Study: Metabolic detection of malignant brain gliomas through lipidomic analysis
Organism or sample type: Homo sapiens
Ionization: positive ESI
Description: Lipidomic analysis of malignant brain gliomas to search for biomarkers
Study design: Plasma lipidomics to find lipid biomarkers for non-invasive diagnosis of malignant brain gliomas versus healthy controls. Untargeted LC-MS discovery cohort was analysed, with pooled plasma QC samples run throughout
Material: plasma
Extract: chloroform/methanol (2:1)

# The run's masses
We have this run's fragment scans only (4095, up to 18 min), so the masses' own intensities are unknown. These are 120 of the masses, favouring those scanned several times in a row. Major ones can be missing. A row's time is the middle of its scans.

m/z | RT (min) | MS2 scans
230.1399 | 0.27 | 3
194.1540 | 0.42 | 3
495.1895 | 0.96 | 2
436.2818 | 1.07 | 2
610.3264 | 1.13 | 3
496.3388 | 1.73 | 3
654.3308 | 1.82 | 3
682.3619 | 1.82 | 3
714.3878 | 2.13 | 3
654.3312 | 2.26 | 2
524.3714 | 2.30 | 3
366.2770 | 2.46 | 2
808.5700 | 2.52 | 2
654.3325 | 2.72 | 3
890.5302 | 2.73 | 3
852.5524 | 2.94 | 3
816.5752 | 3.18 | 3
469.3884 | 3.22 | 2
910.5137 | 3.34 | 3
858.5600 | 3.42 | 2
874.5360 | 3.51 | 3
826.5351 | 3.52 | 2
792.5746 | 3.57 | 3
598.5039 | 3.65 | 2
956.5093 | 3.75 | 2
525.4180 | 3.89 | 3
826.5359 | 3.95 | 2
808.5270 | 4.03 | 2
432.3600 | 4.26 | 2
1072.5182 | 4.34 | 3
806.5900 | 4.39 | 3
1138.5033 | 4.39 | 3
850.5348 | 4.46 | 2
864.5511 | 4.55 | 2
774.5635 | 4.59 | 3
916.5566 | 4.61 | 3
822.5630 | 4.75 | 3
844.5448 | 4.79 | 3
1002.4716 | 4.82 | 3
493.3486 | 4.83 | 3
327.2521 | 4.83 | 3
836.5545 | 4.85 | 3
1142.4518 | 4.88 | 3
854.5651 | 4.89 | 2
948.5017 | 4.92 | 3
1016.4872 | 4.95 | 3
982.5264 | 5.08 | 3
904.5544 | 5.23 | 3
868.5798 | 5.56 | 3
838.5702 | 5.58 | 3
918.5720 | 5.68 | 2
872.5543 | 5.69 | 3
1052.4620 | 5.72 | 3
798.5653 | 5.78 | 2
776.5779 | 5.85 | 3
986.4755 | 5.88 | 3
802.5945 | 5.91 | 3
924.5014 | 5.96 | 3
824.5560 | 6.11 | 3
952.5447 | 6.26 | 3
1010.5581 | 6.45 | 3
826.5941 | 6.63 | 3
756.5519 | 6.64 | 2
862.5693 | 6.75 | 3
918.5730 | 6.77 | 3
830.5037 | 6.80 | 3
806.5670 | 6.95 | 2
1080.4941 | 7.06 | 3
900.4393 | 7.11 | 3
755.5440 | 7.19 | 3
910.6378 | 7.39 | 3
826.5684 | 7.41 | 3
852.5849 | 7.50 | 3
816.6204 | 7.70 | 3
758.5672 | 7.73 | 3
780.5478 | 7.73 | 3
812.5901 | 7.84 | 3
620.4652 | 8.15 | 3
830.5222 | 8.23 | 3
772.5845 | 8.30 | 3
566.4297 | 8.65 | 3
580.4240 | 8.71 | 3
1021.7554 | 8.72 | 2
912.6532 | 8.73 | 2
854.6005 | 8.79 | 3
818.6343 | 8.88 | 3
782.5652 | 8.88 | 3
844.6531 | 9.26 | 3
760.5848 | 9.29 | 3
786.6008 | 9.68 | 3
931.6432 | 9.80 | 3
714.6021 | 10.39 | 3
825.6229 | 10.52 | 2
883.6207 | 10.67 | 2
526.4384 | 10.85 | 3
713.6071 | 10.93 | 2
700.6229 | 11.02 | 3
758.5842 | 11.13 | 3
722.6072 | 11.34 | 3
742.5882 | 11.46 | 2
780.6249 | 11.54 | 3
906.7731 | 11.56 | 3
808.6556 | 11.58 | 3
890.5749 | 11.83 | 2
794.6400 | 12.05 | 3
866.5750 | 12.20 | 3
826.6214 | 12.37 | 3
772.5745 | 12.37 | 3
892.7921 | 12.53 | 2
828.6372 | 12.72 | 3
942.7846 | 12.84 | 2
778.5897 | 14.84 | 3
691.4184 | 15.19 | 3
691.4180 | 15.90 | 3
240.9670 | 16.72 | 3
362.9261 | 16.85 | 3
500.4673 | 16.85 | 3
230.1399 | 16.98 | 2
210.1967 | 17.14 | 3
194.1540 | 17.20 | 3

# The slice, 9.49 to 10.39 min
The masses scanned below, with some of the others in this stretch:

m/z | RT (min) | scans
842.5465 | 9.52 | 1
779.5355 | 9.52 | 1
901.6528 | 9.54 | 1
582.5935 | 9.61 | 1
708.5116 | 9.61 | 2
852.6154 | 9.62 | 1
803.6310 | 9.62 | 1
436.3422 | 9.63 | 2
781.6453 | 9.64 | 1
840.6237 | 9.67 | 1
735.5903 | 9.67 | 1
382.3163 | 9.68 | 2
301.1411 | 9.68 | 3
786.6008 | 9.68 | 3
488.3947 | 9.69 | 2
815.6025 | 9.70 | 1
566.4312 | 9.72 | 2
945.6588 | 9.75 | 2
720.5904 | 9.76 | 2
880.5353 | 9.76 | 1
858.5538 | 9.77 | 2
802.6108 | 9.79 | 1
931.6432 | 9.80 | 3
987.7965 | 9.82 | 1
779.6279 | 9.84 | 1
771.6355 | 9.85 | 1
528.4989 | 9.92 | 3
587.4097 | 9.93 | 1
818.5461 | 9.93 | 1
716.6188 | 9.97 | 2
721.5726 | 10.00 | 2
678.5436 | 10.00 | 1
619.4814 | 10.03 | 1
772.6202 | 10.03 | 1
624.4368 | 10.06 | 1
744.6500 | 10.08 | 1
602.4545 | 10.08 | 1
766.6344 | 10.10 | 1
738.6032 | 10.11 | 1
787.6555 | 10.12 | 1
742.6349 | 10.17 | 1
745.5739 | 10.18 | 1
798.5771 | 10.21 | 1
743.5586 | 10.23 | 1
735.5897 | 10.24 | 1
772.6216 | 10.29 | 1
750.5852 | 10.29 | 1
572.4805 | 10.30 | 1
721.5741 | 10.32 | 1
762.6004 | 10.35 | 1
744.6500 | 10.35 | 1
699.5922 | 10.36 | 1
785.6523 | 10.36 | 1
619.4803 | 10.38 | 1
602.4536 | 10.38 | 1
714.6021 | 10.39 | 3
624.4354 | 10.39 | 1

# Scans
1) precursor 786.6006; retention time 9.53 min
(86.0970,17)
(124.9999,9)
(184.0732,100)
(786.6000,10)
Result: Assigned product ions: 124.9999 C2H6O4P+, 86.0970 C5H12N+. Fragments are those of a phosphatidylcholine. Mass fits PC 36:2, C44H84NO8P, as [M+H]+.

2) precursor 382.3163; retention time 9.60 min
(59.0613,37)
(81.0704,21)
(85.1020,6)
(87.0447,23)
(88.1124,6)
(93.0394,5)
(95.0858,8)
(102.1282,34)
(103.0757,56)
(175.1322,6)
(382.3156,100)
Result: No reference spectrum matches. Formula candidates: C20H40N5O2+, score 0.32. Low-mass fragments fit 102.1282 C6H16N+, 95.0858 C7H11+, 87.0447 C4H7O2+, 81.0704 C6H9+, 59.0613 C2H7N2+.

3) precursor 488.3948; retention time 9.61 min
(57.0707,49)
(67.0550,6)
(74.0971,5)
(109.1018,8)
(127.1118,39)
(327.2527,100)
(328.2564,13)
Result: Assigned ions: 327.2527 C19H35O4+, 127.1118 C8H15O+, 109.1018 C8H13+, 67.0550 C5H7+, 57.0707 C4H9+. Ion formula probably C27H54NO6+.

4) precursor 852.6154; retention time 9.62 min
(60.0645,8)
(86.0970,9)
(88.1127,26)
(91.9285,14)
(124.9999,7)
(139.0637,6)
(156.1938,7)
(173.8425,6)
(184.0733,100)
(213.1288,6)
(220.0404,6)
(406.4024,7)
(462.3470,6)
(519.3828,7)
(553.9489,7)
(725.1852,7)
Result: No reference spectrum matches. No formula scored well. Low-mass fragments fit 88.1127 C5H14N+, 86.0970 C5H12N+.

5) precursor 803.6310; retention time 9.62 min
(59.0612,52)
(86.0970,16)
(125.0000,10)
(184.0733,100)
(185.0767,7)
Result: Elutes with scan 1, and the two masses fit one molecule, C44H84NO8P, as [M+H]+ there and [M+NH4]+ here. Without that clue: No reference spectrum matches. No formula scored well. Low-mass fragments fit 86.0970 C5H12N+, 59.0612 C2H7N2+.

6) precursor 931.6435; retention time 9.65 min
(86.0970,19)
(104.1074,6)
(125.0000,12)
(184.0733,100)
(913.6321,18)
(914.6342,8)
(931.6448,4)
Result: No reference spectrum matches. No formula scored well. Low-mass fragments fit 104.1074 C5H14NO+, 86.0970 C5H12N+.

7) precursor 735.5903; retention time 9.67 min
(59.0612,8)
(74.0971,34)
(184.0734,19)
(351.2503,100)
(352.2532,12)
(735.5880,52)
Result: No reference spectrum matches. No formula scored well. Low-mass fragments fit 74.0971 C4H12N+, 59.0612 C2H7N2+.

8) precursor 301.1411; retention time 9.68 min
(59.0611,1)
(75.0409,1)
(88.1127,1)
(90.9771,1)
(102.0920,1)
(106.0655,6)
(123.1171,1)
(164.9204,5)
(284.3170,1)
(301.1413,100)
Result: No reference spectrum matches. No formula scored well. Low-mass fragments fit 123.1171 C9H15+, 106.0655 C7H8N+, 102.0920 C5H12NO+, 88.1127 C5H14N+, 59.0611 C2H7N2+.

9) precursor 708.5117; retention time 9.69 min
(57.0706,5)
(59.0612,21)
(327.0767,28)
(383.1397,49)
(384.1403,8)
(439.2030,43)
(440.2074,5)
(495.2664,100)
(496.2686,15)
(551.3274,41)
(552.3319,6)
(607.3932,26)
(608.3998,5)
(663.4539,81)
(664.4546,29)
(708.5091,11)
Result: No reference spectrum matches. No formula scored well. Neutral losses: C2H7N to 663.4539. Low-mass fragments fit 59.0612 C2H7N2+, 57.0706 C4H9+.

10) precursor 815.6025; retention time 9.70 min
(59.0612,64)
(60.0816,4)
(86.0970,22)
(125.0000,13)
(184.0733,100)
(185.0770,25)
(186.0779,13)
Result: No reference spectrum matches. No formula scored well. Low-mass fragments fit 86.0970 C5H12N+, 59.0612 C2H7N2+.

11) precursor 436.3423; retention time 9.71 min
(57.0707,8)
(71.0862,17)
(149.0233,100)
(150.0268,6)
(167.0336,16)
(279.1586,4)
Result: Peaks explained: 167.0336 C8H7O4+, 149.0233 C8H5O3+, 71.0862 C5H11+, 57.0707 C4H9+. C26H46NO4+; most likely C26H42O4 as [M+NH4]+. No structure assigned.
Possible structures for C26H42O4 [M+NH4]+ (probability):
- Dinonyl phthalate, CCCCCCCCCOC(=O)c1ccccc1C(=O)OCCCCCCCCC 11%
- Octyl decyl phthalate, CCCCCCCCCCOC(=O)c1ccccc1C(=O)OCCCCCCCC 5%
- 1-O-heptyl 2-O-undecyl benzene-1,2-dicarboxylate, CCCCCCCCCCCOC(=O)c1ccccc1C(=O)OCCCCCCC 4%
- bis(2-ethylheptyl) benzene-1,2-dicarboxylate, CCCCCC(CC)COC(=O)c1ccccc1C(=O)OCC(CC)CCCCC 3%
- none of these 77%

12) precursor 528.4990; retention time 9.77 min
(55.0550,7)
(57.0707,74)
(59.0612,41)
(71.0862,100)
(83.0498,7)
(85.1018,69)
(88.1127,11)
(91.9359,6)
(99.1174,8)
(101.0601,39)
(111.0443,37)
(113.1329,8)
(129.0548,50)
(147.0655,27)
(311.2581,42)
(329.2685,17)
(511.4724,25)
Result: C32H66NO4+; most likely C32H62O4 as [M+NH4]+. No structure assigned.
Possible structures for C32H62O4 [M+NH4]+ (probability):
- bis(11-methyldodecyl) hexanedioate, CC(C)CCCCCCCCCCOC(=O)CCCCC(=O)OCCCCCCCCCCC(C)C 16%
- ditridecyl hexanedioate, CCCCCCCCCCCCCOC(=O)CCCCC(=O)OCCCCCCCCCCCCC 12%
- none of these 72%

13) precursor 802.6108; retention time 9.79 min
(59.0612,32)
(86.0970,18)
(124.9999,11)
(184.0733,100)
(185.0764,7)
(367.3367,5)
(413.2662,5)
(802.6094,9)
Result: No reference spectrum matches. No formula scored well. Low-mass fragments fit 86.0970 C5H12N+, 59.0612 C2H7N2+.

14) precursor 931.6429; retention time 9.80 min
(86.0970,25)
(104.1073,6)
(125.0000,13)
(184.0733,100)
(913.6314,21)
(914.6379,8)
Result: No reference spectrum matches. No formula scored well. Low-mass fragments fit 104.1073 C5H14NO+, 86.0970 C5H12N+.

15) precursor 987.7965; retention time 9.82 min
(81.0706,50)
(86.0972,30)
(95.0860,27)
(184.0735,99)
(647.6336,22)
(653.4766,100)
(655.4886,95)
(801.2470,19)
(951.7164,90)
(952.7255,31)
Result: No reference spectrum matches. No formula scored well. Low-mass fragments fit 95.0860 C7H11+, 86.0972 C5H12N+, 81.0706 C6H9+.

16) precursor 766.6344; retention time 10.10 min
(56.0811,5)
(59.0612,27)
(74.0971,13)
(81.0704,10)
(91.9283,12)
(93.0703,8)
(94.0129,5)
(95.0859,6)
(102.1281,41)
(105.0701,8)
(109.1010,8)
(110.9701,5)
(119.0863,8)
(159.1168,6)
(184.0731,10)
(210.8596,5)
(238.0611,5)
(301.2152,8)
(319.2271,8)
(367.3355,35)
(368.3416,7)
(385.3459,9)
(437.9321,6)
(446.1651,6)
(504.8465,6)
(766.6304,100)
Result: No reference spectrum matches. No formula scored well. Low-mass fragments fit 105.0701 C8H9+, 102.1281 C6H16N+, 81.0704 C6H9+, 74.0971 C4H12N+, 59.0612 C2H7N2+.

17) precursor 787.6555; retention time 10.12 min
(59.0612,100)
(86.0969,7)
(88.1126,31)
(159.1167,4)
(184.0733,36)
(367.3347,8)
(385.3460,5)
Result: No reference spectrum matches. No formula scored well. Low-mass fragments fit 88.1126 C5H14N+, 86.0969 C5H12N+, 59.0612 C2H7N2+.

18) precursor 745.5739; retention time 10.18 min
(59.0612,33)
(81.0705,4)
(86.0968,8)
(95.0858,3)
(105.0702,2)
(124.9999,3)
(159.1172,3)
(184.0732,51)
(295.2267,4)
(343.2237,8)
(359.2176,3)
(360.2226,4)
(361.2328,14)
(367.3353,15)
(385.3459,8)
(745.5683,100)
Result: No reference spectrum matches. No formula scored well. Low-mass fragments fit 159.1172 C12H15+, 95.0858 C7H11+, 86.0968 C5H12N+, 81.0705 C6H9+, 59.0612 C2H7N2+.

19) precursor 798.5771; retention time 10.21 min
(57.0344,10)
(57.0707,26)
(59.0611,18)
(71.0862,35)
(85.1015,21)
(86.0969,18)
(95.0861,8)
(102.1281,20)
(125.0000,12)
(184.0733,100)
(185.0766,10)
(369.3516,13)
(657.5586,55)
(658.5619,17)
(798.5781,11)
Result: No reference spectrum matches. No formula scored well. Neutral losses: C2H8NO4P to 657.5586. Low-mass fragments fit 102.1281 C6H16N+, 85.1015 C6H13+, 71.0862 C5H11+, 59.0611 C2H7N2+, 57.0707 C4H9+.

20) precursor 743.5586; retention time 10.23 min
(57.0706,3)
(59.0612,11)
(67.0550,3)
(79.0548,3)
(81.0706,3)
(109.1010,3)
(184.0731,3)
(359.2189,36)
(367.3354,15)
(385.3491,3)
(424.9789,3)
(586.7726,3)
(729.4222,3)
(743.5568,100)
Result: C47H76NaO5+; most likely C47H76O5 as [M+Na]+. No structure assigned. Another ion of the same compound would help confirm this.

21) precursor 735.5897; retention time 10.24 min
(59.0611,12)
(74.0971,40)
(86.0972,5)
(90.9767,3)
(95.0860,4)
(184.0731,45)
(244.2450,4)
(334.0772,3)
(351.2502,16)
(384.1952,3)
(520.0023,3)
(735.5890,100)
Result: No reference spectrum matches. No formula scored well. Low-mass fragments fit 95.0860 C7H11+, 86.0972 C5H12N+, 74.0971 C4H12N+, 59.0611 C2H7N2+.

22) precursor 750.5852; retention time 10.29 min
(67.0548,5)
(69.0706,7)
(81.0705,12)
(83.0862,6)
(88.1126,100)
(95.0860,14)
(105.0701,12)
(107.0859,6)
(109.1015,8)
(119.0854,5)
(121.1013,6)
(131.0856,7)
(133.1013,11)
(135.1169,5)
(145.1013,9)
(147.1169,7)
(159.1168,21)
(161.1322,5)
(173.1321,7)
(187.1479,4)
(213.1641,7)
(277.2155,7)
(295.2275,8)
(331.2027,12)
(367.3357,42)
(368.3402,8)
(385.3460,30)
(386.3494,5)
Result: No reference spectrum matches. Formula candidates: C42H81NNaO8+, score 0.09. Low-mass fragments fit 159.1168 C12H15+, 105.0701 C8H9+, 95.0860 C7H11+, 88.1126 C5H14N+, 81.0705 C6H9+.

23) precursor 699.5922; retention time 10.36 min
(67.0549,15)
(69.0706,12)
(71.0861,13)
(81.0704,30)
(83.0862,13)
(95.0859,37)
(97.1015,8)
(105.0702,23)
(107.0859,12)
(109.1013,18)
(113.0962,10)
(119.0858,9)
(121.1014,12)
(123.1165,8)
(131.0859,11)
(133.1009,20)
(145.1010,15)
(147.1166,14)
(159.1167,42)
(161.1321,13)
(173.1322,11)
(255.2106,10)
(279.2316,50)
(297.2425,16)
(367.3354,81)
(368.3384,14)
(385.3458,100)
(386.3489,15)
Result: Ion formula probably C45H79O5+.

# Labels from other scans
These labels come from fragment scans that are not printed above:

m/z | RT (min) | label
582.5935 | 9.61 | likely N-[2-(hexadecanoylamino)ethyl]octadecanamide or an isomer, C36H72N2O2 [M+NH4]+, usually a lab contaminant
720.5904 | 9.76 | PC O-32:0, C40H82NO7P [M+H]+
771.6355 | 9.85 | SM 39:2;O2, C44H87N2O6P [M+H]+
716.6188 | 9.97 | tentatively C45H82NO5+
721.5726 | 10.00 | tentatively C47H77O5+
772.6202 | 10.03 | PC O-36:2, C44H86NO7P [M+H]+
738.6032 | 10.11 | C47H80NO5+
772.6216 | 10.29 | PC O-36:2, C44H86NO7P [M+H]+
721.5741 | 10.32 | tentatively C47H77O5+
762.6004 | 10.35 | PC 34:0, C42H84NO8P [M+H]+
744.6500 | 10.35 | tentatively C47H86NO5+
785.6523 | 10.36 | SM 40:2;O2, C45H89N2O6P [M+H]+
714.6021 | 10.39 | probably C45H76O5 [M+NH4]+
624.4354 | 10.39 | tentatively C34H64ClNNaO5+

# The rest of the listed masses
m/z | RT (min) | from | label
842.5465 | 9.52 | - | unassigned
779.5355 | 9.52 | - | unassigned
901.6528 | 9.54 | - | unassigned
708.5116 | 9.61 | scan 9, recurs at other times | unassigned (perhaps background, or a peak's tail)
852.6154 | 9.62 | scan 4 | unassigned
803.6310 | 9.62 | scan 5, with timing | probably [M+NH4]+ of the molecule that gives 786.6008 (PC 36:2)
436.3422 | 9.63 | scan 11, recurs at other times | probably C26H42O4 [M+NH4]+ (perhaps background, or a peak's tail)
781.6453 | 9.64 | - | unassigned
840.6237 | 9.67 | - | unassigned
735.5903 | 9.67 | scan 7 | unassigned
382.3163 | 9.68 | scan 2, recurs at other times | unassigned (perhaps background, or a peak's tail)
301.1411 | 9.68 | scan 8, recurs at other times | unassigned (perhaps background, or a peak's tail)
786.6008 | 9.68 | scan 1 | PC 36:2, C44H84NO8P [M+H]+
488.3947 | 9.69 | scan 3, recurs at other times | tentatively C27H54NO6+ (perhaps background, or a peak's tail)
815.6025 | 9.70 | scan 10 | unassigned
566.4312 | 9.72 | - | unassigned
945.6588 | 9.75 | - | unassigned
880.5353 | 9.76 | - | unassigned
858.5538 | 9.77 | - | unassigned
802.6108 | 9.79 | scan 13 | unassigned
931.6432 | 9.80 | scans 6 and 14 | unassigned
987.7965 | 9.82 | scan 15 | unassigned
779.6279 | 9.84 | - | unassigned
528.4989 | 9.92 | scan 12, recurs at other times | probably C32H62O4 [M+NH4]+ (perhaps background, or a peak's tail)
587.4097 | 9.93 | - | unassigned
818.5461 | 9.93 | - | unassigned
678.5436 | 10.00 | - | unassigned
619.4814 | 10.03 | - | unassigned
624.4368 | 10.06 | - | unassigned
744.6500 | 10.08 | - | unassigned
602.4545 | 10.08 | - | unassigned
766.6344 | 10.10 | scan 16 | unassigned
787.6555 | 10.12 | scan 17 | unassigned
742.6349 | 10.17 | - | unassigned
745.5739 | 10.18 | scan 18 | unassigned
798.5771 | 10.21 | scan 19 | unassigned
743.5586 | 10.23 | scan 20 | probably C47H76O5 [M+Na]+
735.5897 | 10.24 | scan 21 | unassigned
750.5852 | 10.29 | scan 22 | unassigned
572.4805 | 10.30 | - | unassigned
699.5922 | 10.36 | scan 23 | tentatively C45H79O5+
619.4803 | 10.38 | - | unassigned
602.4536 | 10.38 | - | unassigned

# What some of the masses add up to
- At 9.68 min, 2 masses probably come from one molecule, PC 36:2 (C44H84NO8P): 786.6008 [M+H]+ and 803.6310 [M+NH4]+.